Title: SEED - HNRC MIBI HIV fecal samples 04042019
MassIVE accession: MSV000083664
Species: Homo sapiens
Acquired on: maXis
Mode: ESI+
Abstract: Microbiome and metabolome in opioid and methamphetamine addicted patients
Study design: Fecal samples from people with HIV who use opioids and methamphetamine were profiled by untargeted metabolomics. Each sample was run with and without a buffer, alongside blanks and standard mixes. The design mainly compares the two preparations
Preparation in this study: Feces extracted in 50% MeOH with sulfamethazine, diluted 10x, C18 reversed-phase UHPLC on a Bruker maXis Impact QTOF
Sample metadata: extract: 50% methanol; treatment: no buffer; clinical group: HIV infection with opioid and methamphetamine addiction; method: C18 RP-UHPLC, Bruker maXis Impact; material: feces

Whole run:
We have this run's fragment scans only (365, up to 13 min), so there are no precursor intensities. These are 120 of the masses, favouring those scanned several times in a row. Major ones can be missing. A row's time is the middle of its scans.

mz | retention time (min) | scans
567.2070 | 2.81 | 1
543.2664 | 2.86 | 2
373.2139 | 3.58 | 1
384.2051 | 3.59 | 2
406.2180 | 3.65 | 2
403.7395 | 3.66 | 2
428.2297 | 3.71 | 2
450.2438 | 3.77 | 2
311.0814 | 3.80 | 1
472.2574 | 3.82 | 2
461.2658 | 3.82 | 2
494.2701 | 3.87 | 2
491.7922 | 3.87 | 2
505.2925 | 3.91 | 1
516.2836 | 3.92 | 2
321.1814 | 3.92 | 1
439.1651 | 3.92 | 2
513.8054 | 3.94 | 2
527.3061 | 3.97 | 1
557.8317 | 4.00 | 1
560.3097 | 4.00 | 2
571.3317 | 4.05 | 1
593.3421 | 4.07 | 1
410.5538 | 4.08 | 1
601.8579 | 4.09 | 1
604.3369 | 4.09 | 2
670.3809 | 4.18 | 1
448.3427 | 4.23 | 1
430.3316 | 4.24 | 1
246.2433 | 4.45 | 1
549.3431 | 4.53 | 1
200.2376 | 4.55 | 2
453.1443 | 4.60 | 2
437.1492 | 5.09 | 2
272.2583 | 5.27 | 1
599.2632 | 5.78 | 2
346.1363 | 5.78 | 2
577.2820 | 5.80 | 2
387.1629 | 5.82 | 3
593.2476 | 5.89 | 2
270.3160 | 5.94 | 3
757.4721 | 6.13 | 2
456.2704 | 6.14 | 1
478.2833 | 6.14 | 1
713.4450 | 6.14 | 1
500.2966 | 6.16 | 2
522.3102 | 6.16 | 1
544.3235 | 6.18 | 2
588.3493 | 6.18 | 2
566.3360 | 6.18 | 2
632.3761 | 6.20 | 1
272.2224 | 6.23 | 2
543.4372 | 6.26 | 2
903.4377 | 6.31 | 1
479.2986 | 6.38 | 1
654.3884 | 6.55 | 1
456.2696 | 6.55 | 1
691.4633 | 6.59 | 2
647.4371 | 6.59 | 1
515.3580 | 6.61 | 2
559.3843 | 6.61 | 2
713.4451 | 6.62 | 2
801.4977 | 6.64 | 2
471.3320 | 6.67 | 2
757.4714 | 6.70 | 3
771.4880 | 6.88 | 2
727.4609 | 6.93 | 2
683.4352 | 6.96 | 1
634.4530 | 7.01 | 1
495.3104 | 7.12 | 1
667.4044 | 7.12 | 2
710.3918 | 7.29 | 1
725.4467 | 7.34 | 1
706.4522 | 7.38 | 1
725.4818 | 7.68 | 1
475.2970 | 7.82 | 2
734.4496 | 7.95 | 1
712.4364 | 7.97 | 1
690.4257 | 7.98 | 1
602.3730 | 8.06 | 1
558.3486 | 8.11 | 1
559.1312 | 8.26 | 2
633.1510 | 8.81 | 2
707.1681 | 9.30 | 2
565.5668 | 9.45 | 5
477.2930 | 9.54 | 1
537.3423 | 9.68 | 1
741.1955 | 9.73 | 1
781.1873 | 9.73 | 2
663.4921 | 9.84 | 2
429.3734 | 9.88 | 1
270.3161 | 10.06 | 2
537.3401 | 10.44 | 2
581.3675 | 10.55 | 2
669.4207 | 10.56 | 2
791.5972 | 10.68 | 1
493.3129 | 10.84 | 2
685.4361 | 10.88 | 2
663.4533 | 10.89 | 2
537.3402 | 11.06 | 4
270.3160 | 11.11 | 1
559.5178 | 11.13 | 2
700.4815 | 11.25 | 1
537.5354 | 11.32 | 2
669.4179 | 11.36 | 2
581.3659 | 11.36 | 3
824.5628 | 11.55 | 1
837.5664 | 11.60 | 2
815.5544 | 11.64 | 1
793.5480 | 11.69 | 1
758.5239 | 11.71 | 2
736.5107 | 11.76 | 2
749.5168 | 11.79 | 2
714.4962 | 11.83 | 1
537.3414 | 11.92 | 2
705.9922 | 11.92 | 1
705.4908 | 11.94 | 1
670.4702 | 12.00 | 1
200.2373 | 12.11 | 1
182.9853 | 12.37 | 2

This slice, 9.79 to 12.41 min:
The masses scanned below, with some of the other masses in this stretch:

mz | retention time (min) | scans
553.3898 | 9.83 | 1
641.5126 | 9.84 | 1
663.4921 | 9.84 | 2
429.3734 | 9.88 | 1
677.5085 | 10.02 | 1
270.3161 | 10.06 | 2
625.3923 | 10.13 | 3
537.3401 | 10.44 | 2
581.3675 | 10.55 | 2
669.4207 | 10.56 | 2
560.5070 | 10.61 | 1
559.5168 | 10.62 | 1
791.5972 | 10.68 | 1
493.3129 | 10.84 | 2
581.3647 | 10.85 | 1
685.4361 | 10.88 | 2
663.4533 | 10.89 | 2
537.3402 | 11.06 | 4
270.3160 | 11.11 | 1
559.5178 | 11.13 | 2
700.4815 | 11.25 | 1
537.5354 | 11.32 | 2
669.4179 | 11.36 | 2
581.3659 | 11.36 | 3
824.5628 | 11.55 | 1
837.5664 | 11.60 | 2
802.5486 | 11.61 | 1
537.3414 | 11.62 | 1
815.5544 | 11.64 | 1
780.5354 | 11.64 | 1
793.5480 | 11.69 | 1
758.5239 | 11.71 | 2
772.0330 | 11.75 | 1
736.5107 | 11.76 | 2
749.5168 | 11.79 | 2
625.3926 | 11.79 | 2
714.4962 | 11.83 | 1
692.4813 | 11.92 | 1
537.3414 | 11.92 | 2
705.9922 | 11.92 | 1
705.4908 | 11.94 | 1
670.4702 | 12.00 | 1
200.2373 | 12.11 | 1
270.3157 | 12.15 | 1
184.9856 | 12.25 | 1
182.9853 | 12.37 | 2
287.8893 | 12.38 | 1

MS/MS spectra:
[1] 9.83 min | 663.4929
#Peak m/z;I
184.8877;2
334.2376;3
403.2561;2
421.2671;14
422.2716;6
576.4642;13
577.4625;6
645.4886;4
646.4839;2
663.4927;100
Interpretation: Tentatively Topostin D (D640), CCCCCCCCCCCCCC(CC(=O)NCC(=O)NC(CO)C(=O)O)OC(=O)CCCCCCCCCCCC(C)C or a related isomer (C36H68N2O7, [M+Na]+). Estimated probability 0.52.
Peaks:
m/z 663.4927 C36H68N2NaO7+ (precursor)
m/z 576.4642 C35H62NO5+
m/z 421.2671 C21H38N2NaO5+
m/z 403.2561 C21H36N2NaO4+

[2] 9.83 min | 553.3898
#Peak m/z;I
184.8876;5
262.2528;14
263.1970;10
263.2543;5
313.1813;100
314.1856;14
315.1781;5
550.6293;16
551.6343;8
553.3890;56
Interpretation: Tentative composition C30H58NaO5S+. Estimated probability 0.71.
Ranked candidates for C30H58O5S [M+Na]+:
37% Didodecyl 3,3'-sulphinylbispropionate, CCCCCCCCCCCCOC(=O)CC[S+]([O-])CCC(=O)OCCCCCCCCCCCC
63% none of these
Peaks:
m/z 553.3890 C30H58NaO5S+ (precursor)
m/z 263.1970 C15H28NaO2+

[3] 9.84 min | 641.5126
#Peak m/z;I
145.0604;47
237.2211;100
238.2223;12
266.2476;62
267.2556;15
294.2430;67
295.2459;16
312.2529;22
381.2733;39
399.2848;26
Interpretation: Elutes with scan 1, and together they fit one molecule, C36H68N2O7, as [M+Na]+ there and [M+H]+ here. The ion is then C36H69N2O7+.
Ranked candidates for C36H68N2O7 [M+H]+:
17% Topostin D (D640), CCCCCCCCCCCCCC(CC(=O)NCC(=O)NC(CO)C(=O)O)OC(=O)CCCCCCCCCCCC(C)C
16% CC(C)CCCCCCCCCCCC(=O)OC(CCCCCCCCCCC(C)C)CC(=O)NCC(=O)NC(CO)C(=O)O
10% NAGlySer 15:0/16:0, CCCCCCCCCCCCCCC(=O)OC(CCCCCCCC)CCCCCCC(=O)NCC(=O)NC(CO)C(=O)O
57% none of these
Peaks:
m/z 399.2848 C21H39N2O5+
m/z 381.2733 C21H37N2O4+
m/z 312.2529 C18H34NO3+
m/z 294.2430 C18H32NO2+
m/z 266.2476 C17H32NO+
m/z 237.2211 C16H29O+
m/z 145.0604 C5H9N2O3+

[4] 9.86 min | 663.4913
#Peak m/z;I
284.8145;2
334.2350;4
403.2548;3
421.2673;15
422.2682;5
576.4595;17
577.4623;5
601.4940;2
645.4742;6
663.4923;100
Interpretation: Tentatively Topostin D (D640), CCCCCCCCCCCCCC(CC(=O)NCC(=O)NC(CO)C(=O)O)OC(=O)CCCCCCCCCCCC(C)C or a related isomer (C36H68N2O7, [M+Na]+). Estimated probability 0.53. Likely class: Carboxylic acids and derivatives.
Peaks:
m/z 663.4923 C36H68N2NaO7+ (precursor)
m/z 601.4940 C35H66N2NaO4+
m/z 421.2673 C21H38N2NaO5+
m/z 403.2548 C21H36N2NaO4+

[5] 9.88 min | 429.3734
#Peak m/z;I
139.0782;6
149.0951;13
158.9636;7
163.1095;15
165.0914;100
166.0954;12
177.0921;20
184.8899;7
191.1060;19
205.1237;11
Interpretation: Composition C29H49O2+; not identified further. This scan alone may not settle the call. Estimated probability 0.94.
Peaks:
m/z 205.1237 C13H17O2+
m/z 191.1060 C12H15O2+
m/z 177.0921 C11H13O2+
m/z 165.0914 C10H13O2+
m/z 149.0951 C10H13O+

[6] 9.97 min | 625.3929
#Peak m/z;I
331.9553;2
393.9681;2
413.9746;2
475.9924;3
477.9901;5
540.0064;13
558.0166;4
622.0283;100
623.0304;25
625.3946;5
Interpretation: Composition C32H58NaO10+; not identified further. Another ion of the same compound would help confirm this. Much of the strong signal is not assigned to this ion.

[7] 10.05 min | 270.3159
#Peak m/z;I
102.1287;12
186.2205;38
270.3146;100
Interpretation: Composition C18H40N+; not identified further. Estimated probability 1.00. Likely class: Organonitrogen compounds.
Peaks:
m/z 270.3146 C18H40N+ (precursor)
m/z 186.2205 C12H28N+
m/z 102.1287 C6H16N+

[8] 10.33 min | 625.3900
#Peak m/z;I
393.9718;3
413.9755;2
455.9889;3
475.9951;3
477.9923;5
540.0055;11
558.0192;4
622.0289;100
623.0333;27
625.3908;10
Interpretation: Composition C32H58NaO10+; not identified further. Another ion of the same compound would help confirm this. Much of the strong signal is not assigned to this ion.

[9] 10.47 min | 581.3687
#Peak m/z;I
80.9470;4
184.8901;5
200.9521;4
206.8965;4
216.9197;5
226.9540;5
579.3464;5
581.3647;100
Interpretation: Composition C30H54NaO9+; not identified further. Another ion of the same compound would help confirm this.

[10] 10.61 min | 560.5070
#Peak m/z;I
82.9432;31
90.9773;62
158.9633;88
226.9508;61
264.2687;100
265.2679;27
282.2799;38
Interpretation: Reads as inorganic or metal-containing ion. Estimated probability 0.80.

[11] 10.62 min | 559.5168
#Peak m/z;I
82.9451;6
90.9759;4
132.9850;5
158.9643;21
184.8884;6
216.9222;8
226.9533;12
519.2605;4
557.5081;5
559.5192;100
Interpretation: Reads as inorganic or metal-containing ion. Estimated probability 0.80.

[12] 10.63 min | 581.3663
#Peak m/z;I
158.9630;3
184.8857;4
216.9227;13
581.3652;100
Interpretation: Composition C30H54NaO9+; not identified further. Another ion of the same compound would help confirm this.

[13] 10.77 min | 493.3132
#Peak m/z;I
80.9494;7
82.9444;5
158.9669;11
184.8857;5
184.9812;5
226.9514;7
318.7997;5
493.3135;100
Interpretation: Composition C26H46NaO7+; not identified further. Another ion of the same compound would help confirm this.

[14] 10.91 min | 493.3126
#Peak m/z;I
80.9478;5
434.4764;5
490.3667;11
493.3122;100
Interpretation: Composition C26H46NaO7+; not identified further. Another ion of the same compound would help confirm this.

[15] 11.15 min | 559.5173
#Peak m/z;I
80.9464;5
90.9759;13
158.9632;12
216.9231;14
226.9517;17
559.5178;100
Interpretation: Reads as inorganic or metal-containing ion. Estimated probability 0.80.

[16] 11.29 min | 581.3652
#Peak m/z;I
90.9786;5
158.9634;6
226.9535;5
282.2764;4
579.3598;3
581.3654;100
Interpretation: Tentative composition C30H54NaO9+. Another ion of the same compound would help confirm this.

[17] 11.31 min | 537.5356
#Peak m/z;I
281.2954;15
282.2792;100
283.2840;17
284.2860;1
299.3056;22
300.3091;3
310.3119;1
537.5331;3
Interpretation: Tentatively N-[2-(hexadecanoylamino)ethyl]hexadecanamide, CCCCCCCCCCCCCCCC(=O)NCCNC(=O)CCCCCCCCCCCCCCC or a related isomer (C34H68N2O2, [M+H]+). Estimated probability 0.68. Likely class: Fatty Acyls.
Peaks:
m/z 537.5331 C34H69N2O2+ (precursor)
m/z 299.3056 C18H39N2O+
m/z 282.2792 C18H36NO+
m/z 281.2954 C18H37N2+

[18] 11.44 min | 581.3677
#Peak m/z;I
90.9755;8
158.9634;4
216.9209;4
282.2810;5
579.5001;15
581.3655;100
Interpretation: Composition C30H54NaO9+; not identified further. Another ion of the same compound would help confirm this.

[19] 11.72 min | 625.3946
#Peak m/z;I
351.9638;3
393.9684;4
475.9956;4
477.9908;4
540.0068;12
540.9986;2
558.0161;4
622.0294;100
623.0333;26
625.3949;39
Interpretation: Composition C32H58NaO10+; not identified further. Another ion of the same compound would help confirm this. Much of the strong signal is not assigned to this ion.

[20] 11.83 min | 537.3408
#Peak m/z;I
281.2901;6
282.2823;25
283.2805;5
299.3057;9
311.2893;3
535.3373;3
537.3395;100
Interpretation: Tentative composition C30H49O8+. This scan alone may not settle the call.

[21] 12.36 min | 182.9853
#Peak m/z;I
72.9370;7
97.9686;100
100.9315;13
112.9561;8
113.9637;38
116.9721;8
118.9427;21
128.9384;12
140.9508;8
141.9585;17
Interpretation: Reads as inorganic or metal-containing ion. Estimated probability 0.80.

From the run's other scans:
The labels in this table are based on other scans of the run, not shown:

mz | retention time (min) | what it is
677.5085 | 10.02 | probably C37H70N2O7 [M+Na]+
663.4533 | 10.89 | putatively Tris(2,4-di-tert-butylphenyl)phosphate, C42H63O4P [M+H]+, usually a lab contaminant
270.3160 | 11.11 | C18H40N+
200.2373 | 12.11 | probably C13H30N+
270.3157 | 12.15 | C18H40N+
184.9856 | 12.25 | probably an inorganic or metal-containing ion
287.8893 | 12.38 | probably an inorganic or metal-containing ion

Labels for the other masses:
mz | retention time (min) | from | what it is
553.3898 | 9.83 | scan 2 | tentatively C30H58NaO5S+
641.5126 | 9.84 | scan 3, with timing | probably [M+H]+ of the molecule that gives 663.4921 (tentatively Topostin D (D640) or an isomer)
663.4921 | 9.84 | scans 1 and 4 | tentatively Topostin D (D640) or an isomer, C36H68N2O7 [M+Na]+
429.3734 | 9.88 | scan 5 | probably C29H49O2+
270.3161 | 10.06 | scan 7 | C18H40N+
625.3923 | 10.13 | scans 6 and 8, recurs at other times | probably C32H58NaO10+ (the spectrum may be mixed) (perhaps background, or a peak's tail)
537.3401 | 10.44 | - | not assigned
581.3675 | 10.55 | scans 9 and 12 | probably C30H54NaO9+
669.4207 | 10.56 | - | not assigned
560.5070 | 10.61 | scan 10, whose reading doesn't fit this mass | not assigned
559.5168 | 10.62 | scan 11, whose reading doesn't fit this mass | not assigned
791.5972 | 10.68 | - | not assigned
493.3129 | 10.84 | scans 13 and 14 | probably C26H46NaO7+
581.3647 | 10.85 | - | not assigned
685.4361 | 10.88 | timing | probably [M+Na]+ of the molecule that gives 663.4533 (putatively Tris(2,4-di-tert-butylphenyl)phosphate), usually a lab contaminant
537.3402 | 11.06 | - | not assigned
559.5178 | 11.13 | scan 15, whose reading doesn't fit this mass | not assigned
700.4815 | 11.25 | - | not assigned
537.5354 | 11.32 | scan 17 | tentatively N-[2-(hexadecanoylamino)ethyl]hexadecanamide or an isomer, C34H68N2O2 [M+H]+, usually a lab contaminant
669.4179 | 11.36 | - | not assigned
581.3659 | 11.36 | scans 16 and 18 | tentatively C30H54NaO9+
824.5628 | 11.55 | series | likely a PEG-type polymer or detergent, in a series with steps of C2H4O
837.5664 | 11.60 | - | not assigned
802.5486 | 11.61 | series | likely a PEG-type polymer or detergent, in a series with steps of C2H4O
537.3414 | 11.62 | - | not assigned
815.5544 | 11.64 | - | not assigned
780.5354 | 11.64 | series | likely a PEG-type polymer or detergent, in a series with steps of C2H4O
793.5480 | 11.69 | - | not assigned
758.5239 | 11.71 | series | likely a PEG-type polymer or detergent, in a series with steps of C2H4O
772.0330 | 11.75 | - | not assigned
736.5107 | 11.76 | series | likely a PEG-type polymer or detergent, in a series with steps of C2H4O
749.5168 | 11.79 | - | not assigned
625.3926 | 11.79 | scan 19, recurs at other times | probably C32H58NaO10+ (the spectrum may be mixed) (perhaps background, or a peak's tail)
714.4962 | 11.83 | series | likely a PEG-type polymer or detergent, in a series with steps of C2H4O
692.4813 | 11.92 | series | likely a PEG-type polymer or detergent, in a series with steps of C2H4O
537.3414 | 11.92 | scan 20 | tentatively C30H49O8+
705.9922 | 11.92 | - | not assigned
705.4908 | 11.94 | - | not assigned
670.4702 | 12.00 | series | likely a PEG-type polymer or detergent, in a series with steps of C2H4O
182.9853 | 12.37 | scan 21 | probably an inorganic or metal-containing ion

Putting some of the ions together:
- At 9.84 min, 2 masses probably come from one molecule, tentatively Topostin D (D640) or an isomer (C36H68N2O7): 663.4921 [M+Na]+ and 641.5126 [M+H]+.
- At 10.89 min, 2 masses probably come from one molecule, putatively Tris(2,4-di-tert-butylphenyl)phosphate (C42H63O4P), usually a lab contaminant: 663.4533 [M+H]+ and 685.4361 [M+Na]+.